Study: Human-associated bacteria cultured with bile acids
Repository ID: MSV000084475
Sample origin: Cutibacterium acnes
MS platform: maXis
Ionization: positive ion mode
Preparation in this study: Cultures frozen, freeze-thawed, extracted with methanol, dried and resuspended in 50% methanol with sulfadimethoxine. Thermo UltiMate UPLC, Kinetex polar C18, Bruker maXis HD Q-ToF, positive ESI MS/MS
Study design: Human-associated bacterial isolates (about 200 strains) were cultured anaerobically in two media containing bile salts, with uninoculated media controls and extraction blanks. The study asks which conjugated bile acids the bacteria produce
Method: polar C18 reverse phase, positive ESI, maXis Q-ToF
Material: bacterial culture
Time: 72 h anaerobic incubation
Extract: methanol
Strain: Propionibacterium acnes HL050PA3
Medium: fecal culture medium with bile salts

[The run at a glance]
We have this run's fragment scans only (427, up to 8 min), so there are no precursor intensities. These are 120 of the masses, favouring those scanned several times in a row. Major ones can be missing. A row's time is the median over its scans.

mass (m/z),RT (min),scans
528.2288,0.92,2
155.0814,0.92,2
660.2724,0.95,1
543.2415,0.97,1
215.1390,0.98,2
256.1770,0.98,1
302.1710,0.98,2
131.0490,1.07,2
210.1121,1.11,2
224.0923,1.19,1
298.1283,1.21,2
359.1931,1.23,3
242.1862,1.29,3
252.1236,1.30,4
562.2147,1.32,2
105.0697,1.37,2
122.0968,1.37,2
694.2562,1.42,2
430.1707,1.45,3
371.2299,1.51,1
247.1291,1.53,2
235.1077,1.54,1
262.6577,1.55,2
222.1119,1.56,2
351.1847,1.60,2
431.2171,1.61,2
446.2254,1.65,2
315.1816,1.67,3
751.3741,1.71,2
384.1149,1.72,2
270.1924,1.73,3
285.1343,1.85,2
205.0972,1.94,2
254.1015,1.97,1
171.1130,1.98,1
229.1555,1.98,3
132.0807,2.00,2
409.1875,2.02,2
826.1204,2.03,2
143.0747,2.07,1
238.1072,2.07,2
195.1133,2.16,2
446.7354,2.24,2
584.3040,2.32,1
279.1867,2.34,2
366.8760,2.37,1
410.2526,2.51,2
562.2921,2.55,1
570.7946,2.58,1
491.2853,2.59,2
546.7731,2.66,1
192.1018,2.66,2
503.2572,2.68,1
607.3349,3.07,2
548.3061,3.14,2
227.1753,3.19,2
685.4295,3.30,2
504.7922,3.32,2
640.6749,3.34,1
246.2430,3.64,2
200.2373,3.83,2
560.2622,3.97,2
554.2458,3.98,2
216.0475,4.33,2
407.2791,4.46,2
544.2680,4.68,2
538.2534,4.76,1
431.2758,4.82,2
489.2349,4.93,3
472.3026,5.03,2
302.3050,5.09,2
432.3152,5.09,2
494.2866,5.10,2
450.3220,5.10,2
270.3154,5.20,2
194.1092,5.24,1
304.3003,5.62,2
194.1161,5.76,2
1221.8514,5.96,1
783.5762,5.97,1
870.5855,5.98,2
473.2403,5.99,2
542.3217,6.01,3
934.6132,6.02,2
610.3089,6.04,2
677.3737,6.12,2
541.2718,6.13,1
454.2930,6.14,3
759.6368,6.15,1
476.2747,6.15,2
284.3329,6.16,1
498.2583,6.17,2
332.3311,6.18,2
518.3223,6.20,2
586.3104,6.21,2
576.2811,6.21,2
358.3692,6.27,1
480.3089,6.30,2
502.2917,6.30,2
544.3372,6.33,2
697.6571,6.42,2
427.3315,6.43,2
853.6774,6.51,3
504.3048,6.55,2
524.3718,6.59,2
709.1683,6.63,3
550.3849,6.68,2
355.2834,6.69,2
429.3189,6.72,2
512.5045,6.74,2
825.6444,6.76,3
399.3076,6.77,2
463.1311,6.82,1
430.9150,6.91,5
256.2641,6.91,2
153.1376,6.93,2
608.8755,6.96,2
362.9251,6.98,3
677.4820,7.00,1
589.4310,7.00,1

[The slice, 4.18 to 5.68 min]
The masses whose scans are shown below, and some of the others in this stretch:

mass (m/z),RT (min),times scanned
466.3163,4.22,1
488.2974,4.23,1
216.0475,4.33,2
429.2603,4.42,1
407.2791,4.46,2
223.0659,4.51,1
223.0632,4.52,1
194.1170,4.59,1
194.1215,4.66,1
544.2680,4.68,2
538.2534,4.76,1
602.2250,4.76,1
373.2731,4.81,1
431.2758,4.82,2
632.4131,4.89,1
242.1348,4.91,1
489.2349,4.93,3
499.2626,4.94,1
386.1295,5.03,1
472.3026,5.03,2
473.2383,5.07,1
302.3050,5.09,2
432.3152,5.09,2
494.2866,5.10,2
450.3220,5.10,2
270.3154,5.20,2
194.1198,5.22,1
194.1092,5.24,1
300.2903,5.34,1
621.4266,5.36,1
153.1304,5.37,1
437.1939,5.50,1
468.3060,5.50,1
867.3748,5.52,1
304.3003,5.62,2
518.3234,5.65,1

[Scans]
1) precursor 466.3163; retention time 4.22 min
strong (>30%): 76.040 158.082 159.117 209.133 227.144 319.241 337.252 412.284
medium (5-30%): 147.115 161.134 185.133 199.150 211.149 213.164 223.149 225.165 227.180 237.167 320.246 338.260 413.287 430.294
[M+H]+ of C26H43NO6. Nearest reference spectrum glycocholic acid, CC(CCC(=O)NCC(=O)O)C1CCC2C3C(O)CC4CC(O)CCC4(C)C3CC(O)C12C; the fit is partial, so an isomer is as likely. Class: Lipids and lipid-like molecules > Steroids and steroid derivatives.
Peak formulas, by exact mass:
  m/z 76.040 C2H6NO2+
  m/z 159.117 C12H15+
  m/z 185.133 C14H17+
  m/z 209.133 C16H17+
  m/z 211.149 C16H19+
  m/z 213.164 C16H21+
  m/z 223.149 C17H19+
  m/z 227.144 C16H19O+
  m/z 227.180 C17H23+
  m/z 319.241 C24H31+
  m/z 337.252 C24H33O+
  m/z 412.284 C26H38NO3+ (3 H2O lost)
  m/z 430.294 C26H40NO4+ (2 H2O lost)

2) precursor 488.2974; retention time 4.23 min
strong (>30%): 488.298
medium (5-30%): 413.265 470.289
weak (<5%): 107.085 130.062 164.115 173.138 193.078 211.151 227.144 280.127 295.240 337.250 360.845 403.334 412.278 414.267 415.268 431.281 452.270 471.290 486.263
Comes out with scan 1, and together they fit one molecule, C26H43NO6, as [M+H]+ there and [M+Na]+ here. [M+Na]+ of C26H43NO6; probably glycocholic acid, CC(CCC(=O)NCC(=O)O)C1CCC2C3C(O)CC4CC(O)CCC4(C)C3CC(O)C12C or a near isomer. (p = 0.89). Likely class: Steroids and steroid derivatives. A better scan would help confirm this.
Peak formulas, by exact mass:
  m/z 107.085 C8H11+
  m/z 130.062 C7H9NNa+
  m/z 413.265 C24H38NaO4+ (C2H5NO2 lost)
  m/z 470.289 C26H41NNaO5+ (H2O lost)
  m/z 488.298 C26H43NNaO6+ precursor
Possible structures for C26H43NO6 [M+Na]+ (probability):
  glycocholic acid, CC(CCC(=O)NCC(=O)O)C1CCC2C3C(O)CC4CC(O)CCC4(C)C3CC(O)C12C: 0.18
  CC(CCC(=O)NCC(=O)O)C1CCC2C3CC(O)C4CC(O)CCC4(C)C3CC(O)C12C: 0.07
  CC(CCC(=O)NCC(=O)O)C1CCC2C3(O)CCC4CC(O)CCC4(C)C3CC(O)C12C: 0.07
  glycohyocholic acid, CC(CCC(=O)NCC(=O)O)C1CCC2C3C(O)C(O)C4CC(O)CCC4(C)C3CCC12C: 0.04
  something else: 0.64

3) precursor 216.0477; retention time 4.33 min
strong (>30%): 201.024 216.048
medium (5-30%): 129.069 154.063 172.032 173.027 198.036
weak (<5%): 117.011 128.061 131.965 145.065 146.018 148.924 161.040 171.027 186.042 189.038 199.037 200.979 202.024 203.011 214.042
Likely formula C12H9NOS ([M+H]+, ion C12H10NOS+). A better scan would help confirm this. (p = 0.75).
Peak formulas, by exact mass:
  m/z 129.069 C10H9+ (C2HNOS lost)
  m/z 145.065 C10H9O+ (C2HNS lost)
  m/z 171.027 C11H7S+ (CH3NO lost)
  m/z 189.038 C11H9OS+ (HCN lost)
  m/z 198.036 C12H8NS+ (H2O lost)
  m/z 201.024 C11H7NOS+•

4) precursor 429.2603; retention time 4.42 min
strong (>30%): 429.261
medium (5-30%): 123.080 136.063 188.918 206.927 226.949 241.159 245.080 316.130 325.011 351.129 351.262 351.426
Best ion formula, uncertain: C24H38NaO5+. A better scan would help confirm this.

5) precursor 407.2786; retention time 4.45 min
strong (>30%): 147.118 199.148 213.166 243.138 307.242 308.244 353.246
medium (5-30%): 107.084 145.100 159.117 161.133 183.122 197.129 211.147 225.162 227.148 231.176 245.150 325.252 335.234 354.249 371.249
Ion formula C24H39O5+; adduct and structure open. A better scan would help confirm this.

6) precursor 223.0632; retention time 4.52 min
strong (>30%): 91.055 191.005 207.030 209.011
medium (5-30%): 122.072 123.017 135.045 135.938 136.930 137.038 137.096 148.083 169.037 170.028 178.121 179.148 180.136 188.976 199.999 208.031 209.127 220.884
Best ion formula, uncertain: C9H19S3+. A better scan would help confirm this. Much of the strong signal is not assigned to this ion.

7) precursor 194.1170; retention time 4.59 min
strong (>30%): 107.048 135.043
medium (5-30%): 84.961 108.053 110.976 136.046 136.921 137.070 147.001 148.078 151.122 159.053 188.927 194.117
Best ion formula, uncertain: C11H16NO2+. A better scan would help confirm this.

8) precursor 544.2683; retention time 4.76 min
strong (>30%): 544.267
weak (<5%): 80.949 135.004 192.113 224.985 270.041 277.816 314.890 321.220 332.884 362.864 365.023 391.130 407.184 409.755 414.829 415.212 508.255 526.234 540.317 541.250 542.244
Best ion formula, uncertain: C31H39NNaO6+. A better scan would help confirm this.

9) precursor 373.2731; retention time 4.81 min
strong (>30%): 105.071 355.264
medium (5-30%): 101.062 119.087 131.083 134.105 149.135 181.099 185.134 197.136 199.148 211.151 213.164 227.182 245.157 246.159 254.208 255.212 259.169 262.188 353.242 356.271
Ion formula C24H37O3+; adduct and structure open.

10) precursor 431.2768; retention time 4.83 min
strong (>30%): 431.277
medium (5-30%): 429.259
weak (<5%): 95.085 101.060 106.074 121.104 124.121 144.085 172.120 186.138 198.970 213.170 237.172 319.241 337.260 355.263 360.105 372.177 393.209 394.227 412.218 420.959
Ion formula C24H40NaO5+; adduct and structure open.

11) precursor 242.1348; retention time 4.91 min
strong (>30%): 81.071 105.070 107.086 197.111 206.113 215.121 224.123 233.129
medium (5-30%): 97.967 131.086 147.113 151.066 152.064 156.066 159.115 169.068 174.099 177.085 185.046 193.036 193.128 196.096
Losses from the precursor: H2O to 224.123, 2 H2O to 206.113. Small ions: 81.071 C6H9+.

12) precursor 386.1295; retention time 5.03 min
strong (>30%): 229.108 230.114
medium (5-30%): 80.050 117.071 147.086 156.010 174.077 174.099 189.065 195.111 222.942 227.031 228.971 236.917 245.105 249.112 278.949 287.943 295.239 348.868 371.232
Likely formula C18H19N5O3S ([M+H]+, ion C18H20N5O3S+). A better scan would help confirm this. (p = 0.75).
Peak formulas, by exact mass:
  m/z 80.050 C5H6N+
  m/z 117.071 C9H9+
  m/z 174.077 C8H8N5+
  m/z 174.099 C5H12N5O2+
  m/z 189.065 C10H9N2O2+ (C8H11N3OS lost)
  m/z 195.111 C8H13N5O+•
  m/z 229.108 C12H13N4O+ (C6H7NO2S lost)
  m/z 249.112 C15H13N4+ (C3H7NO3S lost)

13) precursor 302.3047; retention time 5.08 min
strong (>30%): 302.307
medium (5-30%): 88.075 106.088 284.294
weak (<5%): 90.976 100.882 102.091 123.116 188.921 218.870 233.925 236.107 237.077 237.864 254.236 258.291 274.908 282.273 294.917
Losses from the precursor: H2O to 284.294.

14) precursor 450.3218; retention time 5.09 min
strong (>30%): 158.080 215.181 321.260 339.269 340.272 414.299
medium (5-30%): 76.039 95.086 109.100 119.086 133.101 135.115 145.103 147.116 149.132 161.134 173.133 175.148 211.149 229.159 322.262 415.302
[M+H]+ of C26H43NO5, probably Glycoursodeoxycholic acid, CC(CCC(=O)NCC(=O)O)C1CCC2C3C(O)CC4CC(O)CCC4(C)C3CCC12C. (p = 0.79). Likely class: Steroids and steroid derivatives.
Peak formulas, by exact mass:
  m/z 76.039 C2H6NO2+
  m/z 95.086 C7H11+
  m/z 109.100 C8H13+
  m/z 119.086 C9H11+
  m/z 133.101 C10H13+
  m/z 147.116 C11H15+
  m/z 149.132 C11H17+
  m/z 158.080 C7H12NO3+
  m/z 173.133 C13H17+
  m/z 175.148 C13H19+
  m/z 211.149 C16H19+
  m/z 229.159 C16H21O+
  m/z 339.269 C24H35O+
  m/z 414.299 C26H40NO3+ (2 H2O lost)
Possible structures for C26H43NO5 [M+H]+ (probability):
  Glycoursodeoxycholic acid, CC(CCC(=O)NCC(=O)O)C1CCC2C3C(O)CC4CC(O)CCC4(C)C3CCC12C: 0.79
  glycodeoxycholic acid, CC(CCC(=O)NCC(=O)O)C1CCC2C3CCC4CC(O)CCC4(C)C3CC(O)C12C: 0.03
  something else: 0.18

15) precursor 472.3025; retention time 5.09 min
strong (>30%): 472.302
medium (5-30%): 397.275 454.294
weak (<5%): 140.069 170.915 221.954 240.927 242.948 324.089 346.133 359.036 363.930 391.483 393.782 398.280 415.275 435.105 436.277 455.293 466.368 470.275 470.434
Elutes with scan 14, and the two masses fit one molecule, C26H43NO5, as [M+H]+ there and [M+Na]+ here. Without that clue: [M+Na]+ of C26H43NO5; a weak lead is glycodeoxycholic acid, CC(CCC(=O)NCC(=O)O)C1CCC2C3CCC4CC(O)CCC4(C)C3CC(O)C12C or something close to it. (p = 0.58). Likely class: Steroids and steroid derivatives.
Peak formulas, by exact mass:
  m/z 140.069 C5H11NNaO2+
  m/z 397.275 C26H37O3+
  m/z 454.294 C26H41NNaO4+ (H2O lost)
  m/z 472.302 C26H43NNaO5+ precursor
Possible structures for C26H43NO5 [M+Na]+ (probability):
  glycodeoxycholic acid, CC(CCC(=O)NCC(=O)O)C1CCC2C3CCC4CC(O)CCC4(C)C3CC(O)C12C: 0.38
  CC(CCC(=O)O)C1CCC2C3CCC4CC(OC(=O)CN)CCC4(C)C3CC(O)C12C: 0.04
  something else: 0.58

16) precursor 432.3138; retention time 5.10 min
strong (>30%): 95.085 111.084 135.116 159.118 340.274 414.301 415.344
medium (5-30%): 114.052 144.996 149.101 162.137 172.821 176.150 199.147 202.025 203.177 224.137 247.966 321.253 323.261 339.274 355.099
Best ion formula, uncertain: C26H42NO4+. A better scan would help confirm this.

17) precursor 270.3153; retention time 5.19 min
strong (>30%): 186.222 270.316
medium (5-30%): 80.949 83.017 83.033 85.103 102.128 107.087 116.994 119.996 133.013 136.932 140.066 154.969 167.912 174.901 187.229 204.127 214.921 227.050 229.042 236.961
Ion formula C18H40N+; adduct and structure open. (p = 0.96). Likely class: Organonitrogen compounds.
Peak formulas, by exact mass:
  m/z 102.128 C6H16N+ (C12H24 lost)
  m/z 186.222 C12H28N+ (C6H12 lost)
  m/z 270.316 C18H40N+ precursor

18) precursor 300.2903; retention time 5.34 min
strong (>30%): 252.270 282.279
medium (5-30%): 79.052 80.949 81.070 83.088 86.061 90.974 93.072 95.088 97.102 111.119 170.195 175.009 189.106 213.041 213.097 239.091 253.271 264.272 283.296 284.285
Ion formula C18H38NO2+; adduct and structure open.

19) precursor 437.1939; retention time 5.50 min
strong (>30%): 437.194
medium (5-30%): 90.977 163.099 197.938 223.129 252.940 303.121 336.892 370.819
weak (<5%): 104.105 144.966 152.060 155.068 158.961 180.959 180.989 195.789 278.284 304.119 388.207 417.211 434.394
Best ion formula, uncertain: C24H30NaO6+. A better scan would help confirm this.

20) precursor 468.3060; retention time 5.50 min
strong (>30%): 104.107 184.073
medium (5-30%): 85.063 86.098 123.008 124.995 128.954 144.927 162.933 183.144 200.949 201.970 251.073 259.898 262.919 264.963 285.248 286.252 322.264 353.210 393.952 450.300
Fragments are those of a lysophosphatidylcholine. Mass fits LPC 14:0, C22H46NO7P, as [M+H]+.
Peak formulas, by exact mass:
  m/z 104.107 C5H14NO+
  m/z 184.073 C5H15NO4P+
  m/z 286.252 C20H32N+
  m/z 353.210 C16H34O6P+ (C6H13NO lost)
  m/z 450.300 C22H45NO6P+ (H2O lost)

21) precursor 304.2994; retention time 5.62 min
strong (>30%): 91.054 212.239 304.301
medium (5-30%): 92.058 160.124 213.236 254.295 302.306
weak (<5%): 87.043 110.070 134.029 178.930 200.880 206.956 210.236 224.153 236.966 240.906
[M]+ of C21H38N; probably Benzododecinium, CCCCCCCCCCCC[N+](C)(C)Cc1ccccc1 or a near isomer. (p = 0.87). Likely class: Benzene and substituted derivatives. A better scan would help confirm this.
Peak formulas, by exact mass:
  m/z 91.054 C7H7+
  m/z 304.301 C21H38N+ precursor

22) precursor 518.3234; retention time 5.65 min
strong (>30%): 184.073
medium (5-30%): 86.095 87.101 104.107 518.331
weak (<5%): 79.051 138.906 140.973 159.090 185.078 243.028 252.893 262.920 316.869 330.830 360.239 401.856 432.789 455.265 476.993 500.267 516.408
Lipid: LPC 18:3 (C26H48NO7P, [M+H]+). The chain is known only by its carbons and double bonds.
Peak formulas, by exact mass:
  m/z 86.095 C5H12N+
  m/z 104.107 C5H14NO+
  m/z 184.073 C5H15NO4P+

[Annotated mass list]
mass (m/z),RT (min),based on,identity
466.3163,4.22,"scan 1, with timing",probably [M+H]+ of the molecule that gives 488.2974 (likely glycocholic acid or an isomer)
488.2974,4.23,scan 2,"likely glycocholic acid or an isomer, C26H43NO6 [M+Na]+"
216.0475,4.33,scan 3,probably C12H9NOS [M+H]+
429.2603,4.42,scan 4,tentatively C24H38NaO5+
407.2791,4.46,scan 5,probably C24H39O5+
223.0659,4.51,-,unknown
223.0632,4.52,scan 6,tentatively C9H19S3+ (the spectrum may be mixed)
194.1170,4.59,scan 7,tentatively C11H16NO2+
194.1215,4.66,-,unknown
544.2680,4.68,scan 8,tentatively C31H39NNaO6+
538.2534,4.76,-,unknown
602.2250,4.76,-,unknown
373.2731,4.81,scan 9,probably C24H37O3+
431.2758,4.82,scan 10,probably C24H40NaO5+
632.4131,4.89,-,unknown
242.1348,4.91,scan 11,unknown
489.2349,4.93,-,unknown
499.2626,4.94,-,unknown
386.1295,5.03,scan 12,probably C18H19N5O3S [M+H]+
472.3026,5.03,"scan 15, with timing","tentatively glycodeoxycholic acid or an isomer, C26H43NO5 [M+Na]+, though it may just be [M+Na]+ of the molecule that gives 450.3220 (likely Glycoursodeoxycholic acid)"
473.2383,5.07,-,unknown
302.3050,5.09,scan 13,unknown
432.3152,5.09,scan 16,tentatively C26H42NO4+
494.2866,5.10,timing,probably [M+2Na-H]+ of the molecule that gives 450.3220 (likely Glycoursodeoxycholic acid)
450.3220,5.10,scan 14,"likely Glycoursodeoxycholic acid, C26H43NO5 [M+H]+"
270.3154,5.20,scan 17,C18H40N+
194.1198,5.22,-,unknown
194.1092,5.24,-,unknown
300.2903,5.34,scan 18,probably C18H38NO2+
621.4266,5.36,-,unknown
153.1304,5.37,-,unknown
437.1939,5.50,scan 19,tentatively C24H30NaO6+
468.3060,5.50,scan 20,"LPC 14:0, C22H46NO7P [M+H]+"
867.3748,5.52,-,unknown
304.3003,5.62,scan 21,"likely Benzododecinium or an isomer, C21H38N [M]+, usually a lab contaminant"
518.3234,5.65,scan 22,"LPC 18:3, C26H48NO7P [M+H]+"

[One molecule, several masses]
- At 4.23 min, 2 masses probably come from one molecule, likely glycocholic acid or an isomer (C26H43NO6): 488.2974 [M+Na]+ and 466.3163 [M+H]+.
- At 5.10 min, 2 masses probably come from one molecule, likely Glycoursodeoxycholic acid (C26H43NO5): 450.3220 [M+H]+ and 494.2866 [M+2Na-H]+.